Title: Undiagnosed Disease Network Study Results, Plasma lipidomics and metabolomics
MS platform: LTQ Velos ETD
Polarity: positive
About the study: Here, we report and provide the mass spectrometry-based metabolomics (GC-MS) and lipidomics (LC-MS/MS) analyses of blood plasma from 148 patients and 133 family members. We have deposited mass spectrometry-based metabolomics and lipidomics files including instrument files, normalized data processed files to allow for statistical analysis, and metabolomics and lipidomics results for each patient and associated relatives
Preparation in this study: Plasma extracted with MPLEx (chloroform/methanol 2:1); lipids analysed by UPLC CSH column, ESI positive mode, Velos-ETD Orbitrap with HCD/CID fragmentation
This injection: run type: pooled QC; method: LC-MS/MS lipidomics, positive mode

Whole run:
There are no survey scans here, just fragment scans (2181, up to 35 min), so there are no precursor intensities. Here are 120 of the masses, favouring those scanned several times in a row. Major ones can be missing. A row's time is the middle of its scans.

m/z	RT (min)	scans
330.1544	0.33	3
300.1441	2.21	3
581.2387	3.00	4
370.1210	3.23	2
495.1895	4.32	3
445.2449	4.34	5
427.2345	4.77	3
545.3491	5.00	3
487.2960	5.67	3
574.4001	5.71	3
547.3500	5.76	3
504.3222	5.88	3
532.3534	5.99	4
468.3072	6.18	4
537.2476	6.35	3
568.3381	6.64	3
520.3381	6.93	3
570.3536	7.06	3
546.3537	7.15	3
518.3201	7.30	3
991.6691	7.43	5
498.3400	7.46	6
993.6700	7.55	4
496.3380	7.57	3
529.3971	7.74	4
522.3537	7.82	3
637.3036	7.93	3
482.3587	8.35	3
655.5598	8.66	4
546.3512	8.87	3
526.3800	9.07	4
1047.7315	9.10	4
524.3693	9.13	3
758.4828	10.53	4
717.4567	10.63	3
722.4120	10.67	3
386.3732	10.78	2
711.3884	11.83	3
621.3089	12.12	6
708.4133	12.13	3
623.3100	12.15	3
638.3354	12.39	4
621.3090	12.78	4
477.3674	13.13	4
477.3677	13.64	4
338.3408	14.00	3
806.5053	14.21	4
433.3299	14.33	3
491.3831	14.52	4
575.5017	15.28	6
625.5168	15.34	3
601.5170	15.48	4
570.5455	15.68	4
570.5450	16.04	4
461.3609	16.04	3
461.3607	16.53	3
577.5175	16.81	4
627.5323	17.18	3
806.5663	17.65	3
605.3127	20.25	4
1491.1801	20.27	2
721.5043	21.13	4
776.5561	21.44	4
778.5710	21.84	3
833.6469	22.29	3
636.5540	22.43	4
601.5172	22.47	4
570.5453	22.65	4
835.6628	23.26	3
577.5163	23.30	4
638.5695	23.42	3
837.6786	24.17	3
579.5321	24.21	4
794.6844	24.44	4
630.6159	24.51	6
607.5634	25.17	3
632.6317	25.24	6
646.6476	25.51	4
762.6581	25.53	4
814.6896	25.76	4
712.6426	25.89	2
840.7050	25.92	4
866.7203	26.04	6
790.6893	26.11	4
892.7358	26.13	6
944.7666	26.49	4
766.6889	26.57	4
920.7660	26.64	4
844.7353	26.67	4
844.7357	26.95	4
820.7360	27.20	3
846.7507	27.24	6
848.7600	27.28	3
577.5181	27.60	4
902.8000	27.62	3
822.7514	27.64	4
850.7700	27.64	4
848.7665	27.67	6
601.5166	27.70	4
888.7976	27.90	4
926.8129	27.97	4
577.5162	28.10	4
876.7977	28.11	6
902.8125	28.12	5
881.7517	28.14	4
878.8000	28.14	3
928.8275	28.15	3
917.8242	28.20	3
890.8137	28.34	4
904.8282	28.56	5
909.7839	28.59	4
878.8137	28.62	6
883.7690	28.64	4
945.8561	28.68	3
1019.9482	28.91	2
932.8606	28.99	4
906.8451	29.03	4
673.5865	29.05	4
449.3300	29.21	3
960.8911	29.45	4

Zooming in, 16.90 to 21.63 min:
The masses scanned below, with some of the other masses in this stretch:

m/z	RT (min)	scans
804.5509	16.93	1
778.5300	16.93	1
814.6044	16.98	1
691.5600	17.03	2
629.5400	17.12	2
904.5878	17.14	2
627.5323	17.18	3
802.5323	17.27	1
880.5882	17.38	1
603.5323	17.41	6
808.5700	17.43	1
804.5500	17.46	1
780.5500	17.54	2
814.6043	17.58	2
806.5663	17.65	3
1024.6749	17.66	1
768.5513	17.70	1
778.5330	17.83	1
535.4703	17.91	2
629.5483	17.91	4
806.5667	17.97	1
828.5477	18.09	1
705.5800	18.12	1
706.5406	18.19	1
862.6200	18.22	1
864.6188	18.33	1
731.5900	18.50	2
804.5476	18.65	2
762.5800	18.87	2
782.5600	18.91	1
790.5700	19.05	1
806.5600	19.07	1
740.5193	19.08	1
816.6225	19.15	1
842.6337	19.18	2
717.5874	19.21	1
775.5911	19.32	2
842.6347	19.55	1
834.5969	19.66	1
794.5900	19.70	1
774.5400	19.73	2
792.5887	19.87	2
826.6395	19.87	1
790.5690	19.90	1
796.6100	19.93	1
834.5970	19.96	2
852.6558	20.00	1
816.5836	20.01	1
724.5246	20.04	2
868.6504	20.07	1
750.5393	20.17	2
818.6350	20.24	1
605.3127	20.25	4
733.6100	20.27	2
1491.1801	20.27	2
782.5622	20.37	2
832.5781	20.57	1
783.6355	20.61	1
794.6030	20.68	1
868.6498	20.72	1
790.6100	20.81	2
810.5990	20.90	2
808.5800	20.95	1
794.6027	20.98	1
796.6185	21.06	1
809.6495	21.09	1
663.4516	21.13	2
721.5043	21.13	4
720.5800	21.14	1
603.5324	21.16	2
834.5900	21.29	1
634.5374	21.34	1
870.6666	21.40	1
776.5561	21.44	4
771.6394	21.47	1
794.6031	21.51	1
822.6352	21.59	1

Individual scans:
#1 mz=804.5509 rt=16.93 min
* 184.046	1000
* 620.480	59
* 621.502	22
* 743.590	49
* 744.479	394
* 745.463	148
Tentative composition C46H79NO8P+. A better scan would help confirm this.

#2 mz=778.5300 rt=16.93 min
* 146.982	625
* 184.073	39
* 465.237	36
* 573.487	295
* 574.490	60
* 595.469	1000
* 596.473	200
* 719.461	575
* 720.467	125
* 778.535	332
Tentative composition C42H78NNaO8P+. Likely class: Glycerophospholipids.
Peaks: 778.535 = precursor | 719.461 = C39H69NaO8P+ | 573.487 = C37H65O4+ | 146.982 = C2H5NaO4P+

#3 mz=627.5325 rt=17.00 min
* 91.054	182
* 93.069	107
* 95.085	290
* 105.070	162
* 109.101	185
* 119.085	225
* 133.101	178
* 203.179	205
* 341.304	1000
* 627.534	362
Tentative composition C41H71O4+.
Peaks: 627.534 = precursor | 341.304 = C21H41O3+ | 203.179 = C15H23+ | 133.101 = C10H13+ | 119.085 = C9H11+ | 109.101 = C8H13+ | 105.070 = C8H9+ | 95.085 = C7H11+ | 93.069 = C7H9+ | 91.054 = C7H7+

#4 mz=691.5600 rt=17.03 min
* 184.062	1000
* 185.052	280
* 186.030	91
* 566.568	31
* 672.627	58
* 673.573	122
Likely inorganic or metal-containing ion. A better scan would help confirm this.

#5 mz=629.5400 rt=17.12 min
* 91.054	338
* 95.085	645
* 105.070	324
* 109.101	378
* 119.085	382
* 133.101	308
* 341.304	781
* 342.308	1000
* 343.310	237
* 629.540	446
Small ions: 133.101 C10H13+, 119.085 C9H11+, 109.101 C8H13+, 105.070 C8H9+, 95.085 C7H11+, 91.054 C7H7+. Possible markers: 91.054 (benzyl or tropylium). No formula scored well. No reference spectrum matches.

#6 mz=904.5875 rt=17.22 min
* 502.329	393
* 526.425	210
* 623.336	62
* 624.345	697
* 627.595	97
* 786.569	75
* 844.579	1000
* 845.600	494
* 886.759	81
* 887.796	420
Tentative composition C47H87NO13P+.

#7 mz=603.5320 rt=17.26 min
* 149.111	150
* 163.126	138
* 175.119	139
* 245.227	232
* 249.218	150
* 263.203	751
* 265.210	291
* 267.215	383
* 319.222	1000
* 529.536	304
Tentative composition C39H71O4+.

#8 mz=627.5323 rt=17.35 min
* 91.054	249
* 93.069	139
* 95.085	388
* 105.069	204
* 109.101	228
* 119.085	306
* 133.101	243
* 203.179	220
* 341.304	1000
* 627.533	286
Tentative composition C41H71O4+.
Peaks: 627.533 = precursor | 341.304 = C21H41O3+ | 203.179 = C15H23+ | 133.101 = C10H13+ | 119.085 = C9H11+ | 109.101 = C8H13+ | 105.069 = C8H9+ | 95.085 = C7H11+ | 93.069 = C7H9+ | 91.054 = C7H7+

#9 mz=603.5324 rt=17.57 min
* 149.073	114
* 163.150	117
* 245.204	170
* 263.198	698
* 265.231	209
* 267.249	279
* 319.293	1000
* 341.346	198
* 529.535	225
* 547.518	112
Tentative composition C39H71O4+.

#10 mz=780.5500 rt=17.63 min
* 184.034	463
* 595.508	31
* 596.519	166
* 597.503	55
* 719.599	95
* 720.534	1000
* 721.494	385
Ion formula C44H79NO8P+; adduct and structure open. A better scan would help confirm this.

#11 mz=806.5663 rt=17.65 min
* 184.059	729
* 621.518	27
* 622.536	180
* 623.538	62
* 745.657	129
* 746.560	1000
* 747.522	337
Tentative composition C46H81NO8P+.

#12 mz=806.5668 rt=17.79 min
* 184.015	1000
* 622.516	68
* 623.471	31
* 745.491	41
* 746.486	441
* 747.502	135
Ion C46H81NO8P+, likely [M+H]+ of C46H80NO8P; structure open. A better scan would help confirm this.
Peaks: 746.486 = C43H71O8P+• | 184.015 = C7H7NO3P+

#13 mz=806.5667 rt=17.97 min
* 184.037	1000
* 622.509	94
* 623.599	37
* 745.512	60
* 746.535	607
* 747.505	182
Ion C46H81NO8P+, likely [M+H]+ of C46H80NO8P; structure open.
Peaks: 745.512 = C44H74O7P+ | 184.037 = C4H11NO5P+

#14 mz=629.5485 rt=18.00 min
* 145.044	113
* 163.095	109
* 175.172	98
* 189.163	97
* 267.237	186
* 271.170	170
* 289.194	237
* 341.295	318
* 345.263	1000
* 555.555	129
Tentative composition C41H73O4+. A better scan would help confirm this. Much of the strong signal is not assigned to this ion.

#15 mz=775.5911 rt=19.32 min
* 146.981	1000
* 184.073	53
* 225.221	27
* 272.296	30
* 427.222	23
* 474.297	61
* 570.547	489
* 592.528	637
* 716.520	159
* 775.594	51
Tentative composition C42H84N2O8P+. A better scan would help confirm this.
Peaks: 775.594 = precursor | 716.520 = C39H75NO8P+ | 592.528 = C37H70NO4+ | 474.297 = C24H45NO6P+ | 184.073 = C5H15NO4P+

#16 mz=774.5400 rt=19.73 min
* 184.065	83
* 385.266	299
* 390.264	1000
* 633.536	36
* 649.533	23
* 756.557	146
Tentative composition C45H77NO7P+.
Peaks: 390.264 = C23H36NO4+

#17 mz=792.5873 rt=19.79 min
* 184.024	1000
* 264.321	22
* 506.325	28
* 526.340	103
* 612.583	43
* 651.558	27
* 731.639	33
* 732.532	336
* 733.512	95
Tentative composition C46H83NO7P+.

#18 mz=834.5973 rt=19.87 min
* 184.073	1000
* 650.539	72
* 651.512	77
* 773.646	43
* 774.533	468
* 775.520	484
Ion C48H85NO8P+, likely [M+H]+ of C48H84NO8P; structure open. A better scan would help confirm this.
Peaks: 184.073 = C5H15NO4P+

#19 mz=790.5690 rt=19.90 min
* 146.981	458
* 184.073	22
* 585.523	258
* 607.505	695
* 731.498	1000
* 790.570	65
Ion C44H82NNaO7P+, likely [M+Na]+ of C44H82NO7P; structure open. Likely class: Glycerophospholipids.
Peaks: 790.570 = precursor | 731.498 = C41H73NaO7P+ | 585.523 = C39H69O3+ | 146.981 = C2H5NaO4P+

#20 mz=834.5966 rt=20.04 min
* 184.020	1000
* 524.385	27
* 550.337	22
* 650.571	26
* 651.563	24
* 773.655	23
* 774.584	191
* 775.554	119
Tentative composition C48H85NO8P+. A better scan would help confirm this.

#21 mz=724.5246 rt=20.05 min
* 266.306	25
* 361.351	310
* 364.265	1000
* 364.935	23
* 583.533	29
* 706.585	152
Tentative composition C41H75NO7P+. A better scan would help confirm this.

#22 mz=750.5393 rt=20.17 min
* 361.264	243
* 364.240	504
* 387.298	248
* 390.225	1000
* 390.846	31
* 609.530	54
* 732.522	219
Tentative composition C43H77NO7P+.

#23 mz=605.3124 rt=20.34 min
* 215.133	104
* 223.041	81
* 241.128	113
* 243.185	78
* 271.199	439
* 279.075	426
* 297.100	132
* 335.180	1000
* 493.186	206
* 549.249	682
Ion formula C33H51O6P2+; adduct and structure open. A better scan would help confirm this.

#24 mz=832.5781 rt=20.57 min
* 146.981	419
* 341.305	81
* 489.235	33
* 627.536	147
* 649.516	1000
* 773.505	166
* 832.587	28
A weak lead: PC 38:4, C46H84NO8P, [M+Na]+.
Peaks: 832.587 = precursor | 773.505 = C43H75NaO8P+ | 627.536 = C44H69NO+• | 341.305 = C21H41O3+ | 146.981 = C2H5NaO4P+

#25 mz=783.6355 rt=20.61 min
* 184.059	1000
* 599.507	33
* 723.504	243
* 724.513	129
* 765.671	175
Tentative composition C45H88N2O6P+. A better scan would help confirm this.

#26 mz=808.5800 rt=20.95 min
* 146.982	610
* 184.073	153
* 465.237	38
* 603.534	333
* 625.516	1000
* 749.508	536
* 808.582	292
Tentative composition C44H84NNaO8P+. Likely class: Glycerophospholipids.
Peaks: 808.582 = precursor | 749.508 = C41H75NaO8P+ | 603.534 = C39H71O4+ | 146.982 = C2H5NaO4P+

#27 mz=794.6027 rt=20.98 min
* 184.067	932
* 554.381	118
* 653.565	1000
Ion C46H85NO7P+, likely [M+H]+ of C46H84NO7P; structure open. Much of the strong signal is not assigned to this ion.

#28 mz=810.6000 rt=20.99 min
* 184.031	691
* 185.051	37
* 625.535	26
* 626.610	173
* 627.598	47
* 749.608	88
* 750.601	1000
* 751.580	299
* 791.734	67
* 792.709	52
Tentative composition C46H85NO8P+.

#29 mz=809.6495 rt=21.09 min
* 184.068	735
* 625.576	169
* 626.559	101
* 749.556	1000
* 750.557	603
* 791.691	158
Tentative composition C47H90N2O6P+. Much of the strong signal is not assigned to this ion.

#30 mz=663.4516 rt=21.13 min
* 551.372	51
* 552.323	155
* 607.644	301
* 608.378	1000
Ion formula C42H64O4P+; adduct and structure open. A better scan would help confirm this. Much of the strong signal is not assigned to this ion.

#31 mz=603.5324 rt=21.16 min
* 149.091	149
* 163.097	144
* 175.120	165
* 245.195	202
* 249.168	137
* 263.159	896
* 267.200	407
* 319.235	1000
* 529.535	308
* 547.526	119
Small ions: 163.097 C8H11N4+, 149.091 C5H13N2O3+. No formula scored well. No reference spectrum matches.

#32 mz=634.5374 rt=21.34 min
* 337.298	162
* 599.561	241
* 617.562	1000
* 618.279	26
Tentative composition C39H72NO5+. Much of the strong signal is not assigned to this ion.

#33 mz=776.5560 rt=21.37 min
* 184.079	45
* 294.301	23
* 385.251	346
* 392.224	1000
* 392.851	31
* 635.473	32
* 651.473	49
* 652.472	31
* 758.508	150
A weak lead: PE 40:5, C45H80NO8P, [M+H-H2O]+.
Peaks: 651.473 = C38H68O6P+ | 385.251 = C28H33O+

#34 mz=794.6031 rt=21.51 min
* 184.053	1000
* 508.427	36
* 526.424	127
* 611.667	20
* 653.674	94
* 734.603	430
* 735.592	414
Ion formula C46H85NO7P+; adduct and structure open. A better scan would help confirm this.

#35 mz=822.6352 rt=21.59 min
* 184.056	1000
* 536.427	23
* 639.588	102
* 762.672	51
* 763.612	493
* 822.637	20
Tentative composition C48H89NO7P+. A better scan would help confirm this.

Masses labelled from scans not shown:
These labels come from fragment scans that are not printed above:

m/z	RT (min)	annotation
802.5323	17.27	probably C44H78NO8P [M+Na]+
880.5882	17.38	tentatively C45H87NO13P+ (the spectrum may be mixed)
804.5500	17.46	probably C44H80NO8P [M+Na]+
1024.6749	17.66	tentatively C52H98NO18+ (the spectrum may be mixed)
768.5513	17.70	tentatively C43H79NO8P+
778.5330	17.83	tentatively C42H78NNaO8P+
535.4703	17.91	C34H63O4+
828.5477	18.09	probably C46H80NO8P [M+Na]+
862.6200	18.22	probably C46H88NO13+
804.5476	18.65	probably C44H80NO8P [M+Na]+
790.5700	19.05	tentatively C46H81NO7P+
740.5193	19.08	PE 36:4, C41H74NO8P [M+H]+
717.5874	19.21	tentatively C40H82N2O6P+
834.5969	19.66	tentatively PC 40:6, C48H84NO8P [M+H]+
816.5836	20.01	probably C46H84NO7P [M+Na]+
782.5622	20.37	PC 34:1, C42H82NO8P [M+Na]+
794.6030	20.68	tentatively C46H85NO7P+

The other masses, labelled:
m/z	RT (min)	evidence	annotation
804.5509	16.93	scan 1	tentatively C46H79NO8P+
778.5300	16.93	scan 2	tentatively C42H78NNaO8P+
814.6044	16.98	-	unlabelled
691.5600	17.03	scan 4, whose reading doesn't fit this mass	unlabelled
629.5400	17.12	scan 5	unlabelled
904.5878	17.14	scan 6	tentatively C47H87NO13P+
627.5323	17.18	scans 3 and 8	tentatively C41H71O4+
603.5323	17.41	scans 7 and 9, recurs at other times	tentatively C39H71O4+ (perhaps background, or a peak's tail)
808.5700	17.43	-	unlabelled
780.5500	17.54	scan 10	probably C44H79NO8P+
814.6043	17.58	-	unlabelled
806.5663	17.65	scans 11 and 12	probably C46H80NO8P [M+H]+
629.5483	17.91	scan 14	tentatively C41H73O4+ (the spectrum may be mixed)
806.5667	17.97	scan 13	probably C46H80NO8P [M+H]+
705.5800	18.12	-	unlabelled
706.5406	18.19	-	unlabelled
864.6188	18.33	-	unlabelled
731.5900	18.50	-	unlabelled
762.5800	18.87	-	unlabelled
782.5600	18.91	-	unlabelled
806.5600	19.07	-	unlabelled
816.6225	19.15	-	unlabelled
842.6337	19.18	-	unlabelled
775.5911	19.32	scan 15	tentatively C42H84N2O8P+
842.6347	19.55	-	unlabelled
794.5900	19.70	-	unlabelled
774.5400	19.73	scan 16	tentatively C45H77NO7P+
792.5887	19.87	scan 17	tentatively C46H83NO7P+
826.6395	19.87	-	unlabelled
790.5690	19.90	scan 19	probably C44H82NO7P [M+Na]+
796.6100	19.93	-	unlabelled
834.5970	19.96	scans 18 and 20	probably C48H84NO8P [M+H]+
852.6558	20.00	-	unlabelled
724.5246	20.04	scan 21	tentatively C41H75NO7P+
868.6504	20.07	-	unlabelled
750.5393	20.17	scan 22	tentatively C43H77NO7P+
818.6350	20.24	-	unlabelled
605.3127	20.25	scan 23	probably C33H51O6P2+
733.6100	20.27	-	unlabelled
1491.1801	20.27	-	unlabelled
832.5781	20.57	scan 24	tentatively PC 38:4, C46H84NO8P [M+Na]+
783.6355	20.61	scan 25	tentatively C45H88N2O6P+
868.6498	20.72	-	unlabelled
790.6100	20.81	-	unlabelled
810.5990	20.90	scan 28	tentatively C46H85NO8P+
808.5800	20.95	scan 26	tentatively C44H84NNaO8P+
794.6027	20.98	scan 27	probably C46H84NO7P [M+H]+ (the spectrum may be mixed)
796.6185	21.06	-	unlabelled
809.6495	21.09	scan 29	tentatively C47H90N2O6P+ (the spectrum may be mixed)
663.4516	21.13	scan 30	probably C42H64O4P+ (the spectrum may be mixed)
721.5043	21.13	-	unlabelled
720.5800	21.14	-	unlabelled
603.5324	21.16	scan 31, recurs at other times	unlabelled (perhaps background, or a peak's tail)
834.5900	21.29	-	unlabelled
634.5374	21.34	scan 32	tentatively C39H72NO5+ (the spectrum may be mixed)
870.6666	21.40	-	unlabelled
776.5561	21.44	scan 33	tentatively PE 40:5, C45H80NO8P [M+H-H2O]+
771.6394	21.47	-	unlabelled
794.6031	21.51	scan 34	probably C46H85NO7P+
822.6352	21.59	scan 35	tentatively C48H89NO7P+